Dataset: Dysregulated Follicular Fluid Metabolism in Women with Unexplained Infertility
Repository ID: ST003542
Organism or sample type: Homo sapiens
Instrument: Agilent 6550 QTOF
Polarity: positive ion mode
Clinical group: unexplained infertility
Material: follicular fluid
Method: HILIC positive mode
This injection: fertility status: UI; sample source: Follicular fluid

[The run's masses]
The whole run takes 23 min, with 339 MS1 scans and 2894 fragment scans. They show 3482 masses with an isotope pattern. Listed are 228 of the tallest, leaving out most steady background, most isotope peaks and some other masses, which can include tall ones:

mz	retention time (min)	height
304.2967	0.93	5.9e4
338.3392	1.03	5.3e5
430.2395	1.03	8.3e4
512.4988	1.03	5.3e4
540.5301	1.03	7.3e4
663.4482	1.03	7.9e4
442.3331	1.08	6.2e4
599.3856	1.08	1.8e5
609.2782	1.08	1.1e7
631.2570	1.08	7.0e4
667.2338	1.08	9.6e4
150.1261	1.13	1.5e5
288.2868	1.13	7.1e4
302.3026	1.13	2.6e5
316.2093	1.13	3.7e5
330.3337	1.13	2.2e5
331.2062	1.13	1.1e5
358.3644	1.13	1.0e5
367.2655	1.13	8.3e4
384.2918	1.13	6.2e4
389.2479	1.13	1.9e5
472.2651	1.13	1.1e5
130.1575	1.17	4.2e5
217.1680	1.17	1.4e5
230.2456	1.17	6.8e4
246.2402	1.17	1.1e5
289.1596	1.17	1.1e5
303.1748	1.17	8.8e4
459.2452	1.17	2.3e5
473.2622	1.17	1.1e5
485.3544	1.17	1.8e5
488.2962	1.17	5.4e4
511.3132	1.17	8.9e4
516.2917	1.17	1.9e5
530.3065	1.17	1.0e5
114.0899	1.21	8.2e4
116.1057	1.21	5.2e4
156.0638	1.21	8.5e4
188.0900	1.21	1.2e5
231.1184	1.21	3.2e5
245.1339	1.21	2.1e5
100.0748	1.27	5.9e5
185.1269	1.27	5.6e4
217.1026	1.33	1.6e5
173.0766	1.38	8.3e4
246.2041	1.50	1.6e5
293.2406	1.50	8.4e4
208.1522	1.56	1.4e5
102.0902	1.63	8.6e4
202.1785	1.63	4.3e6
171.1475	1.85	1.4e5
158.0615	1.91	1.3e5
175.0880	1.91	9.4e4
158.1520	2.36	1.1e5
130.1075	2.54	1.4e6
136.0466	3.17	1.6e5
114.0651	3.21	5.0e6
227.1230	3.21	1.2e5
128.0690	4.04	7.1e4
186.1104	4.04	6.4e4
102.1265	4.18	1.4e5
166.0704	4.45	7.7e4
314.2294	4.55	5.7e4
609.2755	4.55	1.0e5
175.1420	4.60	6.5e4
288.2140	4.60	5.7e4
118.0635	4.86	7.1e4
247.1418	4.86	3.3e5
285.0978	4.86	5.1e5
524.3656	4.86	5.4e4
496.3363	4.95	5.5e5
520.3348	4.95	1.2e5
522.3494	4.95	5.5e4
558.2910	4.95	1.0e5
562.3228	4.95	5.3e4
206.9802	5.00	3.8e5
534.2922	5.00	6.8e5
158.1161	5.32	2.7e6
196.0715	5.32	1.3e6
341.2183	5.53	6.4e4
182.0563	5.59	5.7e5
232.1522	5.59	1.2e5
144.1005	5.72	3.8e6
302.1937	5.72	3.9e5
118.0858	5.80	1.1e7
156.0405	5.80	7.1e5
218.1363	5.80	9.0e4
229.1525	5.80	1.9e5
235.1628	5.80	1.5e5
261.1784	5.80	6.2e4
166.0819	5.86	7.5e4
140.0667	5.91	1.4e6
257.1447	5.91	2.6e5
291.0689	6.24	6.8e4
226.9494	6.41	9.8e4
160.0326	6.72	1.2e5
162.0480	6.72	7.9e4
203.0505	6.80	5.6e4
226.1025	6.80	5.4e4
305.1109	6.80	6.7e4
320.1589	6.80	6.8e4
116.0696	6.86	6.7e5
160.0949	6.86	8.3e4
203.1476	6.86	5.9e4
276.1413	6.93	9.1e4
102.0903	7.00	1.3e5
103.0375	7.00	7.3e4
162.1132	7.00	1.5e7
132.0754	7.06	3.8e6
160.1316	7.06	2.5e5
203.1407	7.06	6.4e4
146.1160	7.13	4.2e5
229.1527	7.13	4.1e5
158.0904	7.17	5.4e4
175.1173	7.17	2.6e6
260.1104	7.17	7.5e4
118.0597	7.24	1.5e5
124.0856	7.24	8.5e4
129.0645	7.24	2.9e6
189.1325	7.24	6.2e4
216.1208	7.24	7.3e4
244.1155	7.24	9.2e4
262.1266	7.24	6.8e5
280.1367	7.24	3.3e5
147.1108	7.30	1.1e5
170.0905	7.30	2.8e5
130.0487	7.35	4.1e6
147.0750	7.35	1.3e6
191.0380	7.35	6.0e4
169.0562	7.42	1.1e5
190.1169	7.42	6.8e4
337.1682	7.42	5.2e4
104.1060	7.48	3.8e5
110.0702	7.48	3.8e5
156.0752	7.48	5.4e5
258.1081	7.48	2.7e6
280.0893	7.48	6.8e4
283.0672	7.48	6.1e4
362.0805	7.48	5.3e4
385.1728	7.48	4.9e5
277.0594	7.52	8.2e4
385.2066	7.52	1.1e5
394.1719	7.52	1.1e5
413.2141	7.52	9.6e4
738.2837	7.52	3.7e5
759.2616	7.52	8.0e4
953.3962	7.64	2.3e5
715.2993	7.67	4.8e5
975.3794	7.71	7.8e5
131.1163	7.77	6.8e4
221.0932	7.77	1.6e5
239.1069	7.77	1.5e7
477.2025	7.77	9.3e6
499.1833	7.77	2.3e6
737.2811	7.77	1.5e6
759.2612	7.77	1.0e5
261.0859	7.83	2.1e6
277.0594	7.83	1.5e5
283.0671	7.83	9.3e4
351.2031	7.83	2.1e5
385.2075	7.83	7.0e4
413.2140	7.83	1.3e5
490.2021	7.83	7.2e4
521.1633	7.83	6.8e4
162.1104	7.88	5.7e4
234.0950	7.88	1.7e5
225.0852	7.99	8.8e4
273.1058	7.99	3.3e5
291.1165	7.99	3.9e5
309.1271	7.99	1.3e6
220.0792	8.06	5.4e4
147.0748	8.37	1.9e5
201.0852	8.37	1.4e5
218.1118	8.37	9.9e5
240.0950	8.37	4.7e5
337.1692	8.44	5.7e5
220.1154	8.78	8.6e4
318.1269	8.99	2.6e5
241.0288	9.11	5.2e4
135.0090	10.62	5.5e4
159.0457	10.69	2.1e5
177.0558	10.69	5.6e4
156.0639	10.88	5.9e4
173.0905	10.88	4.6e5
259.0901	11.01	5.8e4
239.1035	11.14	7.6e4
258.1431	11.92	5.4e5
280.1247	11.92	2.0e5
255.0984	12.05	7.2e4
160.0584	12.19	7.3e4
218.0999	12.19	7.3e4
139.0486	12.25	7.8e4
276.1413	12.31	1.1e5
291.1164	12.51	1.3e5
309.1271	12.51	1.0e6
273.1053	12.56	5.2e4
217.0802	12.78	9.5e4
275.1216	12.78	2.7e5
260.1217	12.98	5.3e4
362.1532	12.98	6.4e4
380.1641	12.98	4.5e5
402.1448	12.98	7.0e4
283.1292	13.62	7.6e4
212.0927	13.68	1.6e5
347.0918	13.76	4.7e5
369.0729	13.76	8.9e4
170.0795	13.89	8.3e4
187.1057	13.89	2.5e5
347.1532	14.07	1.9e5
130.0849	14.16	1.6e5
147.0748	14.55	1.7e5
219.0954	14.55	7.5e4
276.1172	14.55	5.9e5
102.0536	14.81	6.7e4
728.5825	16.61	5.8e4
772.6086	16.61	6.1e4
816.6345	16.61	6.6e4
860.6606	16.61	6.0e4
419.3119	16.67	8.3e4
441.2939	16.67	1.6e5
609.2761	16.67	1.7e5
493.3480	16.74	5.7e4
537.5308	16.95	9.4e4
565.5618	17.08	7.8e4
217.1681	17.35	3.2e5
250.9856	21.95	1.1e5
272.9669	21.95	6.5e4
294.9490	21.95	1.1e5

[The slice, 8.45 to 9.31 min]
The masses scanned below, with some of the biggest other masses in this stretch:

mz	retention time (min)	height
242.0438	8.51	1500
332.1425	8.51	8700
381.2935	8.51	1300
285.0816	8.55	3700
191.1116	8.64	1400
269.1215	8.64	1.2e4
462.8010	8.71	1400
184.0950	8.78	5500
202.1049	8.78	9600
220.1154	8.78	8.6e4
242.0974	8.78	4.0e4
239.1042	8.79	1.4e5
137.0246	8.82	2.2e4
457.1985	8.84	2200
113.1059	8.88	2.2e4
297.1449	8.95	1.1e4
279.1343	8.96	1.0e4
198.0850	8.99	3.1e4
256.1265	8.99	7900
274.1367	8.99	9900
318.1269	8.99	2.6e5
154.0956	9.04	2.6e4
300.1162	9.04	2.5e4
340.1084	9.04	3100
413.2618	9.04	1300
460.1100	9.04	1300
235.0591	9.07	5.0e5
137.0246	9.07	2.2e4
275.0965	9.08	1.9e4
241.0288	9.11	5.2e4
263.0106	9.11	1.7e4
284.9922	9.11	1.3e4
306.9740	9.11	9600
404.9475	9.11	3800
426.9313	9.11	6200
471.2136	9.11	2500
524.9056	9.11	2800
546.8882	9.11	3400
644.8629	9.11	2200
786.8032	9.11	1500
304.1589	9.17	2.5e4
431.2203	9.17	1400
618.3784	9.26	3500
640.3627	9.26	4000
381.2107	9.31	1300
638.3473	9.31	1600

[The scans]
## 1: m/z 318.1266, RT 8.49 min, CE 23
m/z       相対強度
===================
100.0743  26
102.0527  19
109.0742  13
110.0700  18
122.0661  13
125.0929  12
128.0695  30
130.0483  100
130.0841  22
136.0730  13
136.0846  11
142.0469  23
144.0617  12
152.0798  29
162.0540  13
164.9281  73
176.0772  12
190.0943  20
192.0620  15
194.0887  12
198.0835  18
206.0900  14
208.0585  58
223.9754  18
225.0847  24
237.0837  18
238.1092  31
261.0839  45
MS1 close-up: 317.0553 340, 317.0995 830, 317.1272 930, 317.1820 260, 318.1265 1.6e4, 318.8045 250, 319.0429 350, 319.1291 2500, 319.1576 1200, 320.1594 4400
Low-mass fragments fit 152.0798 C7H10N3O+, 130.0483 C5H8NO3+, 110.0700 C5H8N3+, 109.0742 C6H9N2+. Possible markers: 110.0700 (histidine immonium).

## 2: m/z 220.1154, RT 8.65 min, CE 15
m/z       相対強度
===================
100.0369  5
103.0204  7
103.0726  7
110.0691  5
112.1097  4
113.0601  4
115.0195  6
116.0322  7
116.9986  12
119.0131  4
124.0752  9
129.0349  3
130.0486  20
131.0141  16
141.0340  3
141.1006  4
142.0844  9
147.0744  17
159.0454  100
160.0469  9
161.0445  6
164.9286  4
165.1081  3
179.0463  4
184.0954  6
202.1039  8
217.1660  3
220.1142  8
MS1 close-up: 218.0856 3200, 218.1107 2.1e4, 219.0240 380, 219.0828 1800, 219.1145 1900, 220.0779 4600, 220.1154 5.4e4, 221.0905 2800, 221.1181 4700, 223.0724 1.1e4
Best ion formula, uncertain: C9H18NO5+. A better scan would help confirm this. Some main peaks are unassigned, so the spectrum may be mixed.

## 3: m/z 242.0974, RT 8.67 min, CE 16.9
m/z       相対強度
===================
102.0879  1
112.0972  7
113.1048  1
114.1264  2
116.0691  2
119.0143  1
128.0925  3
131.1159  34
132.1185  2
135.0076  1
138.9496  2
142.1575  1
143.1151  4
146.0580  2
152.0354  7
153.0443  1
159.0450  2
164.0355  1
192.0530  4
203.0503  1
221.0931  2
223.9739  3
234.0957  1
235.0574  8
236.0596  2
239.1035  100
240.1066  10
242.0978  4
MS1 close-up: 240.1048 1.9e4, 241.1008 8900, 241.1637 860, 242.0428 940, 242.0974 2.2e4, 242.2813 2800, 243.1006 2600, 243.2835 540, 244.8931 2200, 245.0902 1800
Elutes with scan 2, and the two masses fit one molecule, C9H17NO5, as [M+H]+ there and [M+Na]+ here. The ion is then C9H17NNaO5+.

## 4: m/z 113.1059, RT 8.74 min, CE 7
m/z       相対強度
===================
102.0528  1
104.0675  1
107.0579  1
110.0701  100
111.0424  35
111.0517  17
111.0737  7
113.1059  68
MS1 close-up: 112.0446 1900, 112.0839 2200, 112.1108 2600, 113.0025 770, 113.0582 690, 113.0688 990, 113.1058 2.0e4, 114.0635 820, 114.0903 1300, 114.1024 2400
Best ion formula, uncertain: C6H13N2+. Possibly formed in the source. Some main peaks are unassigned, so the spectrum may be mixed.

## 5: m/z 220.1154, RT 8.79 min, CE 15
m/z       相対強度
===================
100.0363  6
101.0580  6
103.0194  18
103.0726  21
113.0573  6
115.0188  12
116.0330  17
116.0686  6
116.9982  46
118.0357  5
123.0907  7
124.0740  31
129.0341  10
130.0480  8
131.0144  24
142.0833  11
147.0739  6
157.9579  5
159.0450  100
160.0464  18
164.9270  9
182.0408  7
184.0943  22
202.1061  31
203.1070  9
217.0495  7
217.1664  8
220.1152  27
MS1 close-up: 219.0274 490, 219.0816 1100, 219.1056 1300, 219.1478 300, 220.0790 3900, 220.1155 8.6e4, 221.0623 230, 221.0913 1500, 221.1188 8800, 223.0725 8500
Best ion formula, uncertain: C9H18NO5+. Some main peaks are unassigned, so the spectrum may be mixed.

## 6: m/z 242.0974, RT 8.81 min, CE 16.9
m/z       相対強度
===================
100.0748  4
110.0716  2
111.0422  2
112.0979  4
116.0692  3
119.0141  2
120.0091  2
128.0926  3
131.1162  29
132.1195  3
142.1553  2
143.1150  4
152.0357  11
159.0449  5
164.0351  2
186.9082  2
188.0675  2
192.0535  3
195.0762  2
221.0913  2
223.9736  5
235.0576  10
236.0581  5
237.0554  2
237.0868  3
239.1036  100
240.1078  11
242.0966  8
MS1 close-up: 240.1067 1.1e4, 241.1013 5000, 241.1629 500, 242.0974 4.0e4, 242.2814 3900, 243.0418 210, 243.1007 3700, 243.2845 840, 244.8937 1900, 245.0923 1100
Comes out with scan 2, and the two masses fit one molecule, C9H17NO5, as [M+H]+ there and [M+Na]+ here. That would make the ion C9H17NNaO5+.

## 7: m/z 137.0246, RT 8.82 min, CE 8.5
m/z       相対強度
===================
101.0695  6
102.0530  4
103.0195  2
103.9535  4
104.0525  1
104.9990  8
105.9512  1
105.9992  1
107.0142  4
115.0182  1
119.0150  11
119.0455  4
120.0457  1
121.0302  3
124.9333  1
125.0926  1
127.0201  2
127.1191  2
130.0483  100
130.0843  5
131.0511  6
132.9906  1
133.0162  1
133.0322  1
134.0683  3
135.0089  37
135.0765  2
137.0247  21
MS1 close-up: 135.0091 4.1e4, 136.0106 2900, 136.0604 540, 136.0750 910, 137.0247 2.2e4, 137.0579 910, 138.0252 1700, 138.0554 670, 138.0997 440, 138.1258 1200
Mass differences fit H2O to 119.0150.

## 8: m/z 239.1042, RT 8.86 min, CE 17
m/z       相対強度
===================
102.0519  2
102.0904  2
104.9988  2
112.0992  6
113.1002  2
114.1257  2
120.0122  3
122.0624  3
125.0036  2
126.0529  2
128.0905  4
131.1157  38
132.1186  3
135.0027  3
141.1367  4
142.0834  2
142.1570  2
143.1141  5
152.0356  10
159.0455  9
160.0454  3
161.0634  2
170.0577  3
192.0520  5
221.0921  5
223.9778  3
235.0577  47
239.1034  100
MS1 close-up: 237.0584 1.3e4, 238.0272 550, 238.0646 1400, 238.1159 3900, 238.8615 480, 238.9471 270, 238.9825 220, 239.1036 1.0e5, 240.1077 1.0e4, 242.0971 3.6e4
The ion is C8H19N2O4S+.

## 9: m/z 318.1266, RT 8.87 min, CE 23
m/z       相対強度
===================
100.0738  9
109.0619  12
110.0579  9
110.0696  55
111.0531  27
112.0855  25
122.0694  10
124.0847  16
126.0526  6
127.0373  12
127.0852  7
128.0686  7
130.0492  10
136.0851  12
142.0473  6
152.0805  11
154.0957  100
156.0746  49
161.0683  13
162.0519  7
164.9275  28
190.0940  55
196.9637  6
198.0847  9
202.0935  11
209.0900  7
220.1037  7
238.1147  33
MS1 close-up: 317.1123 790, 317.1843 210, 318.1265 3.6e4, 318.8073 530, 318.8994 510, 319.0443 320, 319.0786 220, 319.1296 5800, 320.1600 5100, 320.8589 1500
Best ion formula, uncertain: C12H20N3O7+.
Structure candidates for C12H19N3O7 [M+H]+, most likely first: O=C(O)C(Cc1cnc[nH]1)NC1OC(CO)C(O)C(O)C1O (0.18); N-(1-Deoxy-1-fructosyl)histidine, O=C(O)C(Cc1c[nH]cn1)NCC1(O)OC(CO)C(O)C1O (0.17); something else (0.65)
Peak assignments: 209.0900 C10H13N2O3+; 198.0847 C8H12N3O3+; 156.0746 C6H10N3O2+; 154.0957 C7H12N3O+; 152.0805 C7H10N3O+; 136.0851 C7H10N3+; 130.0492 C5H8NO3+; 128.0686 C6H10NO2+; 127.0852 C6H11N2O+; 127.0373 C6H7O3+; 122.0694 C6H8N3+; 112.0855 C5H10N3+; 110.0696 C5H8N3+; 109.0619 C5H7N3+•

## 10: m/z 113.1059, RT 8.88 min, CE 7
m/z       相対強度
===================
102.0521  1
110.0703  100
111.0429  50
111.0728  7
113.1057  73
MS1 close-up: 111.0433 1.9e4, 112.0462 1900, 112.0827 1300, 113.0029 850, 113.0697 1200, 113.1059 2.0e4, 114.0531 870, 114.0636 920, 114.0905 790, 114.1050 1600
Best ion formula, uncertain: C6H13N2+. Possibly formed in the source. Some main peaks are unassigned, so the spectrum may be mixed.

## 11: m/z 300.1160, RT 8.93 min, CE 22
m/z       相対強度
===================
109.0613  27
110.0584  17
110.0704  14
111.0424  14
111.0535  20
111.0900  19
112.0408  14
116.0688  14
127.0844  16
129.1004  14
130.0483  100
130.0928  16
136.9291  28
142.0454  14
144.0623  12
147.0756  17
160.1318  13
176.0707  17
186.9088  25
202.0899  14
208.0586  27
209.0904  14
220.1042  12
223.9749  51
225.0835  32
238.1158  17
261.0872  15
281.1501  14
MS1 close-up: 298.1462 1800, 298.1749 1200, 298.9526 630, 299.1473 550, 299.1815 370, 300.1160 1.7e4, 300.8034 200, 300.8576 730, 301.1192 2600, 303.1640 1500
Mass differences fit C2H5NO2 to 225.0835. Low-mass fragments fit 130.0483 C5H8NO3+, 116.0688 C5H10NO2+, 111.0900 C6H11N2+, 111.0535 C5H7N2O+.

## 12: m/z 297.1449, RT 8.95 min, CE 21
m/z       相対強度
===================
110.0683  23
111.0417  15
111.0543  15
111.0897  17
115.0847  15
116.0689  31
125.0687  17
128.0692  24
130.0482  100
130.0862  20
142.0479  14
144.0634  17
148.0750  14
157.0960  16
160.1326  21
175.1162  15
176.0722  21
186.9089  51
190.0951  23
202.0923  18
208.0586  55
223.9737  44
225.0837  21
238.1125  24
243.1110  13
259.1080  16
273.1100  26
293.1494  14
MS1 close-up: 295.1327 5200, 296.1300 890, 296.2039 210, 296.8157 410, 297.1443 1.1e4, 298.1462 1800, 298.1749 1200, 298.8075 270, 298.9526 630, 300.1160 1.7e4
Low-mass fragments fit 160.1326 C8H18NO2+, 157.0960 C7H13N2O2+, 116.0689 C5H10NO2+, 111.0543 C5H7N2O+.

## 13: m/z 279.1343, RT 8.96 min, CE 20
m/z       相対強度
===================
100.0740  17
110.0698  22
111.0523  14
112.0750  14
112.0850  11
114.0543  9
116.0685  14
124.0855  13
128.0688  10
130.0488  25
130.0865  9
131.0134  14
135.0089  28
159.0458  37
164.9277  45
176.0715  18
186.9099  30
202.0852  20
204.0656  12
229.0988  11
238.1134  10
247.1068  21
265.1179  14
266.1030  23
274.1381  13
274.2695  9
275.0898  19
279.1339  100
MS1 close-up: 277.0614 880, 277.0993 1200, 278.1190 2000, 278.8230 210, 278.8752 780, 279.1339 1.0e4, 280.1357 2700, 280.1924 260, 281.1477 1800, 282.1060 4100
Low-mass fragments fit 130.0488 C5H8NO3+, 124.0855 C6H10N3+, 114.0543 C5H8NO2+, 112.0750 C6H10NO+, 110.0698 C5H8N3+. Possible markers: 110.0698 (histidine immonium).

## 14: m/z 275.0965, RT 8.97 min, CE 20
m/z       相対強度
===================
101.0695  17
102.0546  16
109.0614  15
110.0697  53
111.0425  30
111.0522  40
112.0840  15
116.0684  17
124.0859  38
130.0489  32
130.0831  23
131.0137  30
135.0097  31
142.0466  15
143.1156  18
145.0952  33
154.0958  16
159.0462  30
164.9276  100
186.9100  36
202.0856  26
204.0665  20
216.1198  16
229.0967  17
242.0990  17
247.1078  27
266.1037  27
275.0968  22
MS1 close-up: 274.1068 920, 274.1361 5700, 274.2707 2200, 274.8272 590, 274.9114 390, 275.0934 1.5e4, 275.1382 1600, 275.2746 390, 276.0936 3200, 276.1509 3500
Low-mass fragments fit 145.0952 C6H13N2O2+, 130.0489 C5H8NO3+, 110.0697 C5H8N3+, 102.0546 C4H8NO2+, 101.0695 C4H9N2O+. Possible markers: 110.0697 (histidine immonium).

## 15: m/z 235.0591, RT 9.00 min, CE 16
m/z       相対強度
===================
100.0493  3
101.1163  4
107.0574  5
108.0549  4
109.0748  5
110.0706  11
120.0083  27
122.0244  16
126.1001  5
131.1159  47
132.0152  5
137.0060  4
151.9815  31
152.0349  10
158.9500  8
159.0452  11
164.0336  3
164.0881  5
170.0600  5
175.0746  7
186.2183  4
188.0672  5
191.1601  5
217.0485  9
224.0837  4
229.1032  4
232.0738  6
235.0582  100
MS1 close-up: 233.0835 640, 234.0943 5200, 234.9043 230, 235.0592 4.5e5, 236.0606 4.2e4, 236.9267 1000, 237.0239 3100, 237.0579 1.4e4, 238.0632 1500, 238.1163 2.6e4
Mass differences fit H2O to 217.0485. Low-mass fragments fit 100.0493 C3H6N3O+.

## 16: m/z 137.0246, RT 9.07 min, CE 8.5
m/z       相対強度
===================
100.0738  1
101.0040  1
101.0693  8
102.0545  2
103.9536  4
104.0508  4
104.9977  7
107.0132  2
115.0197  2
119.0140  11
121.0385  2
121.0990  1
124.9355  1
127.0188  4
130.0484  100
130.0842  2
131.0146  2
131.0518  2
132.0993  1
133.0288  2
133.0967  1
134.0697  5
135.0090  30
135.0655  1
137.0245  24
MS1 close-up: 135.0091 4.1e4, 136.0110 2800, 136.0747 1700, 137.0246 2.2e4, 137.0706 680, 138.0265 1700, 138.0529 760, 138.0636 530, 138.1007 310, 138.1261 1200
Mass differences fit H2O to 119.0140.

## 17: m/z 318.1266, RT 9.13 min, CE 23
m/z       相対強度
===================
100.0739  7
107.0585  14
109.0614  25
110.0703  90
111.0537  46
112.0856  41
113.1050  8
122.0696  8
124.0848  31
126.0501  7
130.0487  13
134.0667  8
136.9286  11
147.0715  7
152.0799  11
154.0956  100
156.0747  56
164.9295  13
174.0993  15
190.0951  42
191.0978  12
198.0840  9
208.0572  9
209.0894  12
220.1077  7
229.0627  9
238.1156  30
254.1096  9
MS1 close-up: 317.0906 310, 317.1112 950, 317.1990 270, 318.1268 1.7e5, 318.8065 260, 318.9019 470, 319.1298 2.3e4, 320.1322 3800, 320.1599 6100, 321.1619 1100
Best ion formula, uncertain: C12H20N3O7+.
Structure candidates for C12H19N3O7 [M+H]+, most likely first: O=C(O)C(Cc1cnc[nH]1)NC1OC(CO)C(O)C(O)C1O (0.18); N-(1-Deoxy-1-fructosyl)histidine, O=C(O)C(Cc1c[nH]cn1)NCC1(O)OC(CO)C(O)C1O (0.17); something else (0.65)
Peak assignments: 238.1156 C11H16N3O3+ loss of CH4O4; 209.0894 C10H13N2O3+; 190.0951 C10H12N3O+; 156.0747 C6H10N3O2+; 154.0956 C7H12N3O+; 152.0799 C7H10N3O+; 130.0487 C5H8NO3+; 122.0696 C6H8N3+; 112.0856 C5H10N3+; 111.0537 C5H7N2O+; 110.0703 C5H8N3+; 107.0585 C6H7N2+; 100.0739 C5H10NO+

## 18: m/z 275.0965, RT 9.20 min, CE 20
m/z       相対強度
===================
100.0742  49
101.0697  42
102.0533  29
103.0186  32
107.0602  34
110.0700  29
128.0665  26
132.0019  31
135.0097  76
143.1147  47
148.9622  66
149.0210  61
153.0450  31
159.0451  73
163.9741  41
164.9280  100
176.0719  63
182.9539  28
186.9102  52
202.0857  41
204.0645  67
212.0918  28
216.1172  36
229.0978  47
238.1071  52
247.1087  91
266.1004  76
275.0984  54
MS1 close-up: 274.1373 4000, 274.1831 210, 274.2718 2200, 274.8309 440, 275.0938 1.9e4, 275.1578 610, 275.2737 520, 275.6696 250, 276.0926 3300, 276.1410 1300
Low-mass fragments fit 110.0700 C5H8N3+, 102.0533 C4H8NO2+, 101.0697 C4H9N2O+. Possible markers: 110.0700 (histidine immonium).

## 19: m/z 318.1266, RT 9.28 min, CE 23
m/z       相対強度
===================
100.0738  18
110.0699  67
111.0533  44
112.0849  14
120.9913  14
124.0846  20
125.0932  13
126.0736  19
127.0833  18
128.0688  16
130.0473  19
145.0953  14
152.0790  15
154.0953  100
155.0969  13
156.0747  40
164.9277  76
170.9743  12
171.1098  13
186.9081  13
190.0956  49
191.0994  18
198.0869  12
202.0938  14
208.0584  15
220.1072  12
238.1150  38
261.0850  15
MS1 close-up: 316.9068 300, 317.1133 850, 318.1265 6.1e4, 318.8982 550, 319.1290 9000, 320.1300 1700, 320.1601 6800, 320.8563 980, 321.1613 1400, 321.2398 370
Best ion formula, uncertain: C12H20N3O7+.
Structure candidates for C12H19N3O7 [M+H]+, most likely first: O=C(O)C(Cc1cnc[nH]1)NC1OC(CO)C(O)C(O)C1O (0.17); N-(1-Deoxy-1-fructosyl)histidine, O=C(O)C(Cc1c[nH]cn1)NCC1(O)OC(CO)C(O)C1O (0.17); something else (0.66)
Peak assignments: 220.1072 C11H14N3O2+; 208.0584 C10H10NO4+; 198.0869 C10H14O4+•; 190.0956 C10H12N3O+; 156.0747 C6H10N3O2+; 154.0953 C7H12N3O+; 145.0953 C6H13N2O2+; 128.0688 C6H10NO2+; 110.0699 C5H8N3+

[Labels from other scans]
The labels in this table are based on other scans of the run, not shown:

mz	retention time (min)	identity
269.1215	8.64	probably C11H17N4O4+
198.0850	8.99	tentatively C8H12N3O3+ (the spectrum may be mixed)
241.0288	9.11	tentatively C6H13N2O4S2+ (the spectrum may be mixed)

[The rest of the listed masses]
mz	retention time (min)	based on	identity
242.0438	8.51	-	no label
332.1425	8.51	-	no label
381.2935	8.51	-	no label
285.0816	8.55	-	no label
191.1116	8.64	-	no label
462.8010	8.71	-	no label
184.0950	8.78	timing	probably [M+H-2H2O]+ of the molecule that gives 220.1154 (tentatively C9H17NO5)
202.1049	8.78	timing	probably [M+H-H2O]+ of the molecule that gives 220.1154 (tentatively C9H17NO5)
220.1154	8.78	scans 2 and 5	tentatively C9H18NO5+ (the spectrum may be mixed), which with 242.0974, 202.1049 and 184.0950 fits [M+H]+ of C9H17NO5
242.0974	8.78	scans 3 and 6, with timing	probably [M+Na]+ of the molecule that gives 220.1154 (tentatively C9H17NO5)
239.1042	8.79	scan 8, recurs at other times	probably C8H19N2O4S+ (perhaps background, or a peak's tail)
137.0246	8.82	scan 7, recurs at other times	no label (perhaps background, or a peak's tail)
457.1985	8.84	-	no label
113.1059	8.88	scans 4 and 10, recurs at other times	tentatively C6H13N2+ (the spectrum may be mixed) (perhaps background, or a peak's tail)
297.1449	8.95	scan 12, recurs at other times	no label (perhaps background, or a peak's tail)
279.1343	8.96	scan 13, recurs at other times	no label (perhaps background, or a peak's tail)
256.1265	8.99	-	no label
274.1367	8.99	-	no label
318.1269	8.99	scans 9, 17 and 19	tentatively C12H20N3O7+
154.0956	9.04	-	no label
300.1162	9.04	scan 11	no label
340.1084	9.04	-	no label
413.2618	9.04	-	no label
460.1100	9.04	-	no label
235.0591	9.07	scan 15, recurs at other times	no label (perhaps background, or a peak's tail)
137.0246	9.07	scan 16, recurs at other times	no label (perhaps background, or a peak's tail)
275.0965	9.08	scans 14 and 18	no label
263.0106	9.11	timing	probably [M+Na]+ of the molecule that gives 241.0288 (tentatively C6H12N2O4S2)
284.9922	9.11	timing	probably [M+2Na-H]+ of the molecule that gives 241.0288 (tentatively C6H12N2O4S2)
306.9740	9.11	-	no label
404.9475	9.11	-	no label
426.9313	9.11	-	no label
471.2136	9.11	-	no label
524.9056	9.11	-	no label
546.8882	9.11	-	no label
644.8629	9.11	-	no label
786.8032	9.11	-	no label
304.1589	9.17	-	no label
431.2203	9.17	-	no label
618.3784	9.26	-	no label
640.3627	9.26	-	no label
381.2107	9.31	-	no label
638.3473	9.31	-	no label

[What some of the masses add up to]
- At 8.78 min, 4 masses probably come from one molecule, C9H17NO5: 220.1154 [M+H]+, 242.0974 [M+Na]+, 202.1049 [M+H-H2O]+ and 184.0950 [M+H-2H2O]+.
- At 9.11 min, 3 masses probably come from one molecule, C6H12N2O4S2: 241.0288 [M+H]+, 263.0106 [M+Na]+ and 284.9922 [M+2Na-H]+.